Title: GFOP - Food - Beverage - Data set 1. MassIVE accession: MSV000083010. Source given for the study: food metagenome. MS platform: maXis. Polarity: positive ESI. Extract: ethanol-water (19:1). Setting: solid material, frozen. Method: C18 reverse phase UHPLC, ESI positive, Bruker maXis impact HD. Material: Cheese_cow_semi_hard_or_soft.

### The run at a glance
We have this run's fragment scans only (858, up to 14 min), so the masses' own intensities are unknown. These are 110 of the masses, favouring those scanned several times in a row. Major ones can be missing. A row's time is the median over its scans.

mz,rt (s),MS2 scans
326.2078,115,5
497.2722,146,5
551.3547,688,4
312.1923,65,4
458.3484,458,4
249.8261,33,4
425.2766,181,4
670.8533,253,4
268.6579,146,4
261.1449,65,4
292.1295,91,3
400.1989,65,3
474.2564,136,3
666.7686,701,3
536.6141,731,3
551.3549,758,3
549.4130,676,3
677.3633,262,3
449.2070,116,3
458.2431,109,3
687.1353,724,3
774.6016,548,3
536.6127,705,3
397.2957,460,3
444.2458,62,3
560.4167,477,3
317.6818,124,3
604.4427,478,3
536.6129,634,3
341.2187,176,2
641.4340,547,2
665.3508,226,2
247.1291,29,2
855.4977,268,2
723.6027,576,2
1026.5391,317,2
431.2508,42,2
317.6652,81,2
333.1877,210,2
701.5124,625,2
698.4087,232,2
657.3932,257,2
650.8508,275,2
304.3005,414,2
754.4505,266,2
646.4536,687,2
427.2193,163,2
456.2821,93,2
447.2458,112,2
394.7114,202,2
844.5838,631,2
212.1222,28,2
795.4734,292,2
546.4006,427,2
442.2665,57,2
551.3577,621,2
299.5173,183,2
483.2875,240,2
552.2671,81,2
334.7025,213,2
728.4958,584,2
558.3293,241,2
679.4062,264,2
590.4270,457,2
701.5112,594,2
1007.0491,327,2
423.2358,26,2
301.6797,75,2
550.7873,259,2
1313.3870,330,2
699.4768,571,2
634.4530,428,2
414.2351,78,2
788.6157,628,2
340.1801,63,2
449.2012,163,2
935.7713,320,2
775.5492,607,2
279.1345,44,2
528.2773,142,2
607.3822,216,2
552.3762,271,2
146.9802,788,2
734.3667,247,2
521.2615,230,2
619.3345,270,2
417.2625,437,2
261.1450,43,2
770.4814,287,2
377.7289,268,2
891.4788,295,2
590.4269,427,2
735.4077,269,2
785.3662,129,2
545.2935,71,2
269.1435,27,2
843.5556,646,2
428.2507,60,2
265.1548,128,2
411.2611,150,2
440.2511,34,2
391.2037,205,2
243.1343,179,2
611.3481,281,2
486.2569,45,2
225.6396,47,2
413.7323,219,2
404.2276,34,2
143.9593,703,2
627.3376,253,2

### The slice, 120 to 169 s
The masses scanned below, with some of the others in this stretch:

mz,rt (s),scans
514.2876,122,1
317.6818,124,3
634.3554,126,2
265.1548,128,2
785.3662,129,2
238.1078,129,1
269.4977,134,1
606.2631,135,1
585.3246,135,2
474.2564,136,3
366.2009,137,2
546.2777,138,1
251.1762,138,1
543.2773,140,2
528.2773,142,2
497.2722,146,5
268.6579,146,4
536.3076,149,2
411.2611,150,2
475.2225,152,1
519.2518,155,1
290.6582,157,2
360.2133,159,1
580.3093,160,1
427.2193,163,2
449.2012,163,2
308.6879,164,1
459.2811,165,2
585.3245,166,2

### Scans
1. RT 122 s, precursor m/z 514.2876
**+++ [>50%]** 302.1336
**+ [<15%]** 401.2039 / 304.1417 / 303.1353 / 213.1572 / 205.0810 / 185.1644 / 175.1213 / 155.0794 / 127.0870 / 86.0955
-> Ion formula probably C23H40N5O8+.

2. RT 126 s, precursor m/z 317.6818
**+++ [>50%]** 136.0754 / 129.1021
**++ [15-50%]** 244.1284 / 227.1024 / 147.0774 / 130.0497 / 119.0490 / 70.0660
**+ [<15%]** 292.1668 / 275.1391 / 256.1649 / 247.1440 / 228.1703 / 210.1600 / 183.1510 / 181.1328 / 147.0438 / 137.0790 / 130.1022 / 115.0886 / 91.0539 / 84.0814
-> By mass alone: 91.0539 C7H7+. No formula scored well. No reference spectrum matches.

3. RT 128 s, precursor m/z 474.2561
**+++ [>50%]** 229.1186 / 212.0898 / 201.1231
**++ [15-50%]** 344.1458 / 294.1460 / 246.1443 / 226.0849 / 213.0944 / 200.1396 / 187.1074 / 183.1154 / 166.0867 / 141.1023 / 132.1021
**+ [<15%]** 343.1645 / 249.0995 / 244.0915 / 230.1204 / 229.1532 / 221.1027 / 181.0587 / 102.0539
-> Ion formula C20H36N5O8+; adduct and structure open.
Peak assignments:
344.1458: C14H22N3O7+
343.1645: C19H23N2O4+
294.1460: C16H22O5+•
249.0995: C13H15NO4+•
246.1443: C10H20N3O4+
229.1186: C10H17N2O4+
226.0849: C12H10N4O+•
201.1231: C9H17N2O3+
200.1396: C9H18N3O2+
187.1074: C8H15N2O3+
166.0867: C9H12NO2+
141.1023: C7H13N2O+
132.1021: C6H14NO2+

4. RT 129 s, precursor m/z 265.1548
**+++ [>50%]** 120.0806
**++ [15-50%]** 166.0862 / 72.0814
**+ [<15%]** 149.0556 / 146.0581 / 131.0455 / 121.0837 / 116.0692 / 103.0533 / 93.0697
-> Likely formula C14H20N2O3 ([M+H]+, ion C14H21N2O3+). Likely class: Carboxylic acids and derivatives.
Peak assignments:
166.0862: C9H12NO2+ (loss of C5H9NO)
120.0806: C8H10N+
103.0533: C8H7+
72.0814: C4H10N+
Ranked candidates for C14H20N2O3 [M+H]+:
0.10 Valylphenylalanine, CC(C)C(N)C(=O)NC(Cc1ccccc1)C(=O)O
0.90 something else

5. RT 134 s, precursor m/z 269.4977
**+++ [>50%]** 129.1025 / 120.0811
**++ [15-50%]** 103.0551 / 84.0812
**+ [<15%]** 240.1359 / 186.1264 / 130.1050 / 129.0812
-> No formula scored well. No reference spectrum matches.

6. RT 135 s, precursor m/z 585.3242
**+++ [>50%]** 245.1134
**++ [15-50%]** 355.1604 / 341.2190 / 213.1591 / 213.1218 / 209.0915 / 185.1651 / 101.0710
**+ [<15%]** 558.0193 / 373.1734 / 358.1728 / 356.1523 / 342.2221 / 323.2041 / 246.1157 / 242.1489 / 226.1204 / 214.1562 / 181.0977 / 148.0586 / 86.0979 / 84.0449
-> By mass alone: 101.0710 C4H9N2O+, 84.0449 C4H6NO+. No formula scored well. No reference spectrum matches.

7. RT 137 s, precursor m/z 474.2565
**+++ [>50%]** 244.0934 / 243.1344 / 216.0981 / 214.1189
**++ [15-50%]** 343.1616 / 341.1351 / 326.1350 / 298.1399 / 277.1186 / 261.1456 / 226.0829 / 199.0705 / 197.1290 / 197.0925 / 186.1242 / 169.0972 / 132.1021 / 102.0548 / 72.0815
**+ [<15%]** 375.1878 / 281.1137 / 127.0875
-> Likely formula C20H35N5O8 ([M+H]+, ion C20H36N5O8+).
Peak assignments:
375.1878: C15H27N4O7+ (loss of C5H9NO)
343.1616: C14H23N4O6+
341.1351: C15H21N2O7+
326.1350: C14H20N3O6+
298.1399: C13H20N3O5+
281.1137: C13H17N2O5+
244.0934: C9H14N3O5+
243.1344: C11H19N2O4+
226.0829: C9H12N3O4+
216.0981: C8H14N3O4+
214.1189: C9H16N3O3+
199.0705: C8H11N2O4+
197.1290: C10H17N2O2+
197.0925: C9H13N2O3+
186.1242: C8H16N3O2+
169.0972: C8H13N2O2+
132.1021: C6H14NO2+
127.0875: C6H11N2O+
102.0548: C4H8NO2+
72.0815: C4H10N+
Ranked candidates for C20H35N5O8 [M+H]+:
0.11 CC(C)CC(NC(=O)C(CCC(=O)O)NC(=O)C(CC(N)=O)NC(=O)C(N)C(C)C)C(=O)O (in silico)
0.04 CCC(C)C(NC(=O)C(CCC(=O)O)NC(=O)C(CC(N)=O)NC(=O)C(N)C(C)C)C(=O)O (in silico)
0.85 something else

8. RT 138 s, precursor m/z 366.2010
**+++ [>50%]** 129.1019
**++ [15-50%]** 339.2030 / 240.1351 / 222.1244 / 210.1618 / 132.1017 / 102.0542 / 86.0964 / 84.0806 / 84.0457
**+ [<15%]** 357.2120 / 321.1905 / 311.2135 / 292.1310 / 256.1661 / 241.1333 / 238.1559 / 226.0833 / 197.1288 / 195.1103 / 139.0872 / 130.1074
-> By mass alone: 132.1017 C6H14NO2+, 129.1019 C6H13N2O+, 86.0964 C5H12N+, 84.0806 C5H10N+. Possible markers: 86.0964 (leucine or isoleucine immonium), 84.0806 (lysine or pipecolate immonium). No formula scored well. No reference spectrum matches.

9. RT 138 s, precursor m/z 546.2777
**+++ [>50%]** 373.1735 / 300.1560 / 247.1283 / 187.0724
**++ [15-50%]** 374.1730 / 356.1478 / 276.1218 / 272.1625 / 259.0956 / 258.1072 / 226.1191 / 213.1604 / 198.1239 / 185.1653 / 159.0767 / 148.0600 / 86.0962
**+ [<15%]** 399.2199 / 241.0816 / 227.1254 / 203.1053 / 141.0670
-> Likely formula C23H39N5O10 ([M+H]+, ion C23H40N5O10+).
Peak assignments:
373.1735: C17H27NO8+•
300.1560: C13H22N3O5+
276.1218: C13H16N4O3+•
259.0956: C15H15O4+
247.1283: C10H19N2O5+
241.0816: C10H13N2O5+
226.1191: C10H16N3O3+
213.1604: C11H21N2O2+
203.1053: C11H13N3O+•
198.1239: C9H16N3O2+
185.1653: C10H21N2O+
159.0767: C6H11N2O3+
148.0600: C5H10NO4+
86.0962: C5H12N+

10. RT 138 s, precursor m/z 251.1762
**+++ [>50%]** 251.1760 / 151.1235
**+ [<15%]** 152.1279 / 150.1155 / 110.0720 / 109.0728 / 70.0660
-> By mass alone: 151.1235 C9H15N2+. Formula candidates: C14H23N2O2+, score 0.20. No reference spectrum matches.

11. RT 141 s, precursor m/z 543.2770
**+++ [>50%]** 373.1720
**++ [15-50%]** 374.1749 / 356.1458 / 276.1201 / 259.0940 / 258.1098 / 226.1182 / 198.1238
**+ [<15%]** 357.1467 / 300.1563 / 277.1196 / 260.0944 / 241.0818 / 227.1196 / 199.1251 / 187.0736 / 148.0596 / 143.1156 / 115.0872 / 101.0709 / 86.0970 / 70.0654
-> Likely formula C23H38N6O9 ([M+H]+, ion C23H39N6O9+).
Peak assignments:
373.1720: C15H25N4O7+
356.1458: C15H22N3O7+
300.1563: C13H22N3O5+
277.1196: C15H13N6+
259.0940: C11H11N6O2+
258.1098: C12H18O6+•
241.0818: C10H13N2O5+
226.1182: C10H16N3O3+
198.1238: C9H16N3O2+
115.0872: C5H11N2O+
86.0970: C5H12N+
70.0654: C4H8N+

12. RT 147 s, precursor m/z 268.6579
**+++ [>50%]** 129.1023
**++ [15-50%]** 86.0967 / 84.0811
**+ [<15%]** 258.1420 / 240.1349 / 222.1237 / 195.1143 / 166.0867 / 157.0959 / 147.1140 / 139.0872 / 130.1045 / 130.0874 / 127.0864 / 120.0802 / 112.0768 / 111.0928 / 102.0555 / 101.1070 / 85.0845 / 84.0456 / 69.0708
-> No formula scored well. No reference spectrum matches.

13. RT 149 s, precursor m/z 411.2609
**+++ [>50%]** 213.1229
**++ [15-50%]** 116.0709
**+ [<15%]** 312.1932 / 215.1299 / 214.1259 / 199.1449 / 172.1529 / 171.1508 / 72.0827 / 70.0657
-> [M+H]+ of C20H34N4O5; a weak lead is CC(C)C(N)C(=O)NC(C(=O)N1CCCC1C(=O)N1CCCC1C(=O)O)C(C)C or something close to it.
Peak assignments:
213.1229: C10H17N2O3+
199.1449: C10H19N2O2+
116.0709: C5H10NO2+
70.0657: C4H8N+
Ranked candidates for C20H34N4O5 [M+H]+:
0.46 CC(C)C(N)C(=O)NC(C(=O)N1CCCC1C(=O)N1CCCC1C(=O)O)C(C)C
0.54 something else

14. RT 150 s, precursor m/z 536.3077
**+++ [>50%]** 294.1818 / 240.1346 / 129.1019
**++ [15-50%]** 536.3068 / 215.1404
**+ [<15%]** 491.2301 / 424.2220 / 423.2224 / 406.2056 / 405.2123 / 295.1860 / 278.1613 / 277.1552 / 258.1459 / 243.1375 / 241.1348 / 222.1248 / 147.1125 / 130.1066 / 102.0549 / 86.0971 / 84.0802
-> Likely formula C26H41N5O7 ([M+H]+, ion C26H42N5O7+).
Peak assignments:
536.3068: C26H42N5O7+ (precursor)
424.2220: C24H30N3O4+
405.2123: C20H29N4O5+
294.1818: C15H24N3O3+
277.1552: C15H21N2O3+
243.1375: C16H19O2+
240.1346: C11H18N3O3+
147.1125: C6H15N2O2+
129.1019: C6H13N2O+
102.0549: C4H8NO2+
86.0971: C5H12N+
84.0802: C5H10N+

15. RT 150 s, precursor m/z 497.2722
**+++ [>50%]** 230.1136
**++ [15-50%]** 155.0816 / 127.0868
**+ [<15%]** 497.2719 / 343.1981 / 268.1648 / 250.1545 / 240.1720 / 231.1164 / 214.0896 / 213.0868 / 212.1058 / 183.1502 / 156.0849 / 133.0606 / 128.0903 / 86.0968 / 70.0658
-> [M+H]+ of C22H36N6O7; a weak lead is CCC(C)C(NC(=O)C1CCCN1C(=O)CN)C(=O)N1CCCC1C(=O)NC(CC(N)=O)C(=O)O or something close to it. Likely class: Polypeptides.
Peak assignments:
497.2719: C22H37N6O7+ (precursor)
230.1136: C9H16N3O4+
213.0868: C9H13N2O4+
155.0816: C7H11N2O2+
133.0606: C4H9N2O3+
127.0868: C6H11N2O+
70.0658: C4H8N+

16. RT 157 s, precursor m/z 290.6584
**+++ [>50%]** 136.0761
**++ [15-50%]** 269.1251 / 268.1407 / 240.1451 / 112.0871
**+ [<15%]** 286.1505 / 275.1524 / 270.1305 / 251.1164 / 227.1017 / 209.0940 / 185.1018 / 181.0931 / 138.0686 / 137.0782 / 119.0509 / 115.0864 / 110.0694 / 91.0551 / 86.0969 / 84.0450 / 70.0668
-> By mass alone: 86.0969 C5H12N+. No formula scored well. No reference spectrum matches.

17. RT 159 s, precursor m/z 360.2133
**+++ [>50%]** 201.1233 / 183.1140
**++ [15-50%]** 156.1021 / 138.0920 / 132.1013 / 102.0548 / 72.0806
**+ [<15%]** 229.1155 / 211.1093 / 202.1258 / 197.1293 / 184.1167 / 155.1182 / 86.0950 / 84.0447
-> [M+H]+ of C16H29N3O6; a weak lead is Glu-Val-Leu, CC(C)CC(NC(=O)C(NC(=O)C(N)CCC(=O)O)C(C)C)C(=O)O or something close to it.
Peak assignments:
201.1233: C9H17N2O3+
197.1293: C10H17N2O2+
156.1021: C8H14NO2+
155.1182: C8H15N2O+
138.0920: C8H12NO+
132.1013: C6H14NO2+
102.0548: C4H8NO2+
84.0447: C4H6NO+
72.0806: C4H10N+
Ranked candidates for C16H29N3O6 [M+H]+:
0.32 Glu-Val-Leu, CC(C)CC(NC(=O)C(NC(=O)C(N)CCC(=O)O)C(C)C)C(=O)O
0.11 Glu-Val-Ile, CCC(C)C(NC(=O)C(NC(=O)C(N)CCC(=O)O)C(C)C)C(=O)O
0.57 something else

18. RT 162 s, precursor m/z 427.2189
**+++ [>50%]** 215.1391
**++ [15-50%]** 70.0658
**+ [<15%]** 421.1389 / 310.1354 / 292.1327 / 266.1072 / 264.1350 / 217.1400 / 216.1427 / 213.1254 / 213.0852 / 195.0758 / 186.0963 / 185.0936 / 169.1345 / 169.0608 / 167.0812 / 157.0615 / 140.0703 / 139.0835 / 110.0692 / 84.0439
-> Likely formula C19H30N4O7 ([M+H]+, ion C19H31N4O7+).
Peak assignments:
215.1391: C10H19N2O3+
169.1345: C9H17N2O+
140.0703: C7H10NO2+
70.0658: C4H8N+

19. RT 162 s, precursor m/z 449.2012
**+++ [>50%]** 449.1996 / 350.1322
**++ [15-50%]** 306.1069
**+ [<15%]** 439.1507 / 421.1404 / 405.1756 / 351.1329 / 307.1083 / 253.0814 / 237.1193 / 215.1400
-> Comes out with scan 18, and the two masses fit one molecule, C19H30N4O7, as [M+H]+ there and [M+Na]+ here. The ion is then C19H30N4NaO7+.
Peak assignments:
449.1996: C19H30N4NaO7+ (precursor)
350.1322: C14H21N3NaO6+ (loss of C5H9NO)
306.1069: C12H17N3NaO5+
253.0814: C11H13N2O5+
237.1193: C7H17N4O5+

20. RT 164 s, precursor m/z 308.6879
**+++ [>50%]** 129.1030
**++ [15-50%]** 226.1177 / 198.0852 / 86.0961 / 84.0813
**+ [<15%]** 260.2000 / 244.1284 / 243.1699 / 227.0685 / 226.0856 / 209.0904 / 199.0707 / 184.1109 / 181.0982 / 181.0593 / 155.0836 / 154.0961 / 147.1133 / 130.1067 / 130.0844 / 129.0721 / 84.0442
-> By mass alone: 86.0961 C5H12N+, 84.0442 C4H6NO+. Possible markers: 86.0961 (leucine or isoleucine immonium). No formula scored well. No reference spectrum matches.

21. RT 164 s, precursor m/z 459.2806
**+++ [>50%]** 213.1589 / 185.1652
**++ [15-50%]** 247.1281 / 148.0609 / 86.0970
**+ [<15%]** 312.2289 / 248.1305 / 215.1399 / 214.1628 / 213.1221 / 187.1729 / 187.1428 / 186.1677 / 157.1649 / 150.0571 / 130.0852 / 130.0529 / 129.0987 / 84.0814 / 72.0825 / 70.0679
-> Likely formula C21H38N4O7 ([M+H]+, ion C21H39N4O7+).
Peak assignments:
247.1281: C10H19N2O5+
213.1589: C11H21N2O2+
185.1652: C10H21N2O+
148.0609: C5H10NO4+
86.0970: C5H12N+

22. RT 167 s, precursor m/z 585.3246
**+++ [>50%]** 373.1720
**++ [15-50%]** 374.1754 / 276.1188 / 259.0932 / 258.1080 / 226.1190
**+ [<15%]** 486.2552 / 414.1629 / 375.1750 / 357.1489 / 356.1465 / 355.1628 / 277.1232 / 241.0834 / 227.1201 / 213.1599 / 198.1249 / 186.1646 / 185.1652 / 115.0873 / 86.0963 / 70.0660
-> Likely formula C26H44N6O9 ([M+H]+, ion C26H45N6O9+). Likely class: Polypeptides.
Peak assignments:
373.1720: C15H25N4O7+
356.1465: C17H24O8+•
276.1188: C10H18N3O6+
258.1080: C10H16N3O5+
226.1190: C10H16N3O3+
185.1652: C10H21N2O+
115.0873: C5H11N2O+
Ranked candidates for C26H44N6O9 [M+H]+:
0.14 CCC(C)C(NC(=O)C(N)C(C)C)C(=O)N1CCCC1C(=O)NC(CCC(N)=O)C(=O)NC(CCC(=O)O)C(=O)O (in silico)
0.86 something else

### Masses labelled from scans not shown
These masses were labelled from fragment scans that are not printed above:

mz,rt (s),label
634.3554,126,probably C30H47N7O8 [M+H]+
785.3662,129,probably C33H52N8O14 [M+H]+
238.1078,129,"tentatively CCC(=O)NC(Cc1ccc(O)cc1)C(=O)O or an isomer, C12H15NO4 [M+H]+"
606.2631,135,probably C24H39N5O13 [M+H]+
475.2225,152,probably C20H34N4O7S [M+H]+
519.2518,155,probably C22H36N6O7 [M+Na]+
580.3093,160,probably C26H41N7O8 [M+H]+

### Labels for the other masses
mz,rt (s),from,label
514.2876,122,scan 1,tentatively C23H40N5O8+
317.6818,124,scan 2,no label
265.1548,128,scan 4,probably C14H20N2O3 [M+H]+
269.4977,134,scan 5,no label
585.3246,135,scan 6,no label
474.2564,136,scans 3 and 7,probably C20H35N5O8 [M+H]+
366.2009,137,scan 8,no label
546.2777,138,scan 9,probably C23H39N5O10 [M+H]+
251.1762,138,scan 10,no label
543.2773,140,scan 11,probably C23H38N6O9 [M+H]+
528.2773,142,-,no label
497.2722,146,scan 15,"tentatively CCC(C)C(NC(=O)C1CCCN1C(=O)CN)C(=O)N1CCCC1C(=O)NC(CC(N)=O)C(=O)O or an isomer, C22H36N6O7 [M+H]+"
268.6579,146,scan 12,no label
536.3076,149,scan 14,probably C26H41N5O7 [M+H]+
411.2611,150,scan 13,"tentatively CC(C)C(N)C(=O)NC(C(=O)N1CCCC1C(=O)N1CCCC1C(=O)O)C(C)C or an isomer, C20H34N4O5 [M+H]+"
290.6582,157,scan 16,no label
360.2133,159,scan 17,"tentatively Glu-Val-Leu or an isomer, C16H29N3O6 [M+H]+"
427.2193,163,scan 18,probably C19H30N4O7 [M+H]+
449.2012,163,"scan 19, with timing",probably [M+Na]+ of the molecule that gives 427.2193 (C19H30N4O7)
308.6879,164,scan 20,no label
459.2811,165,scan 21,probably C21H38N4O7 [M+H]+
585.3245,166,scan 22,probably C26H44N6O9 [M+H]+

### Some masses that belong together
- At 163 s, 2 masses probably come from one molecule, C19H30N4O7: 427.2193 [M+H]+ and 449.2012 [M+Na]+.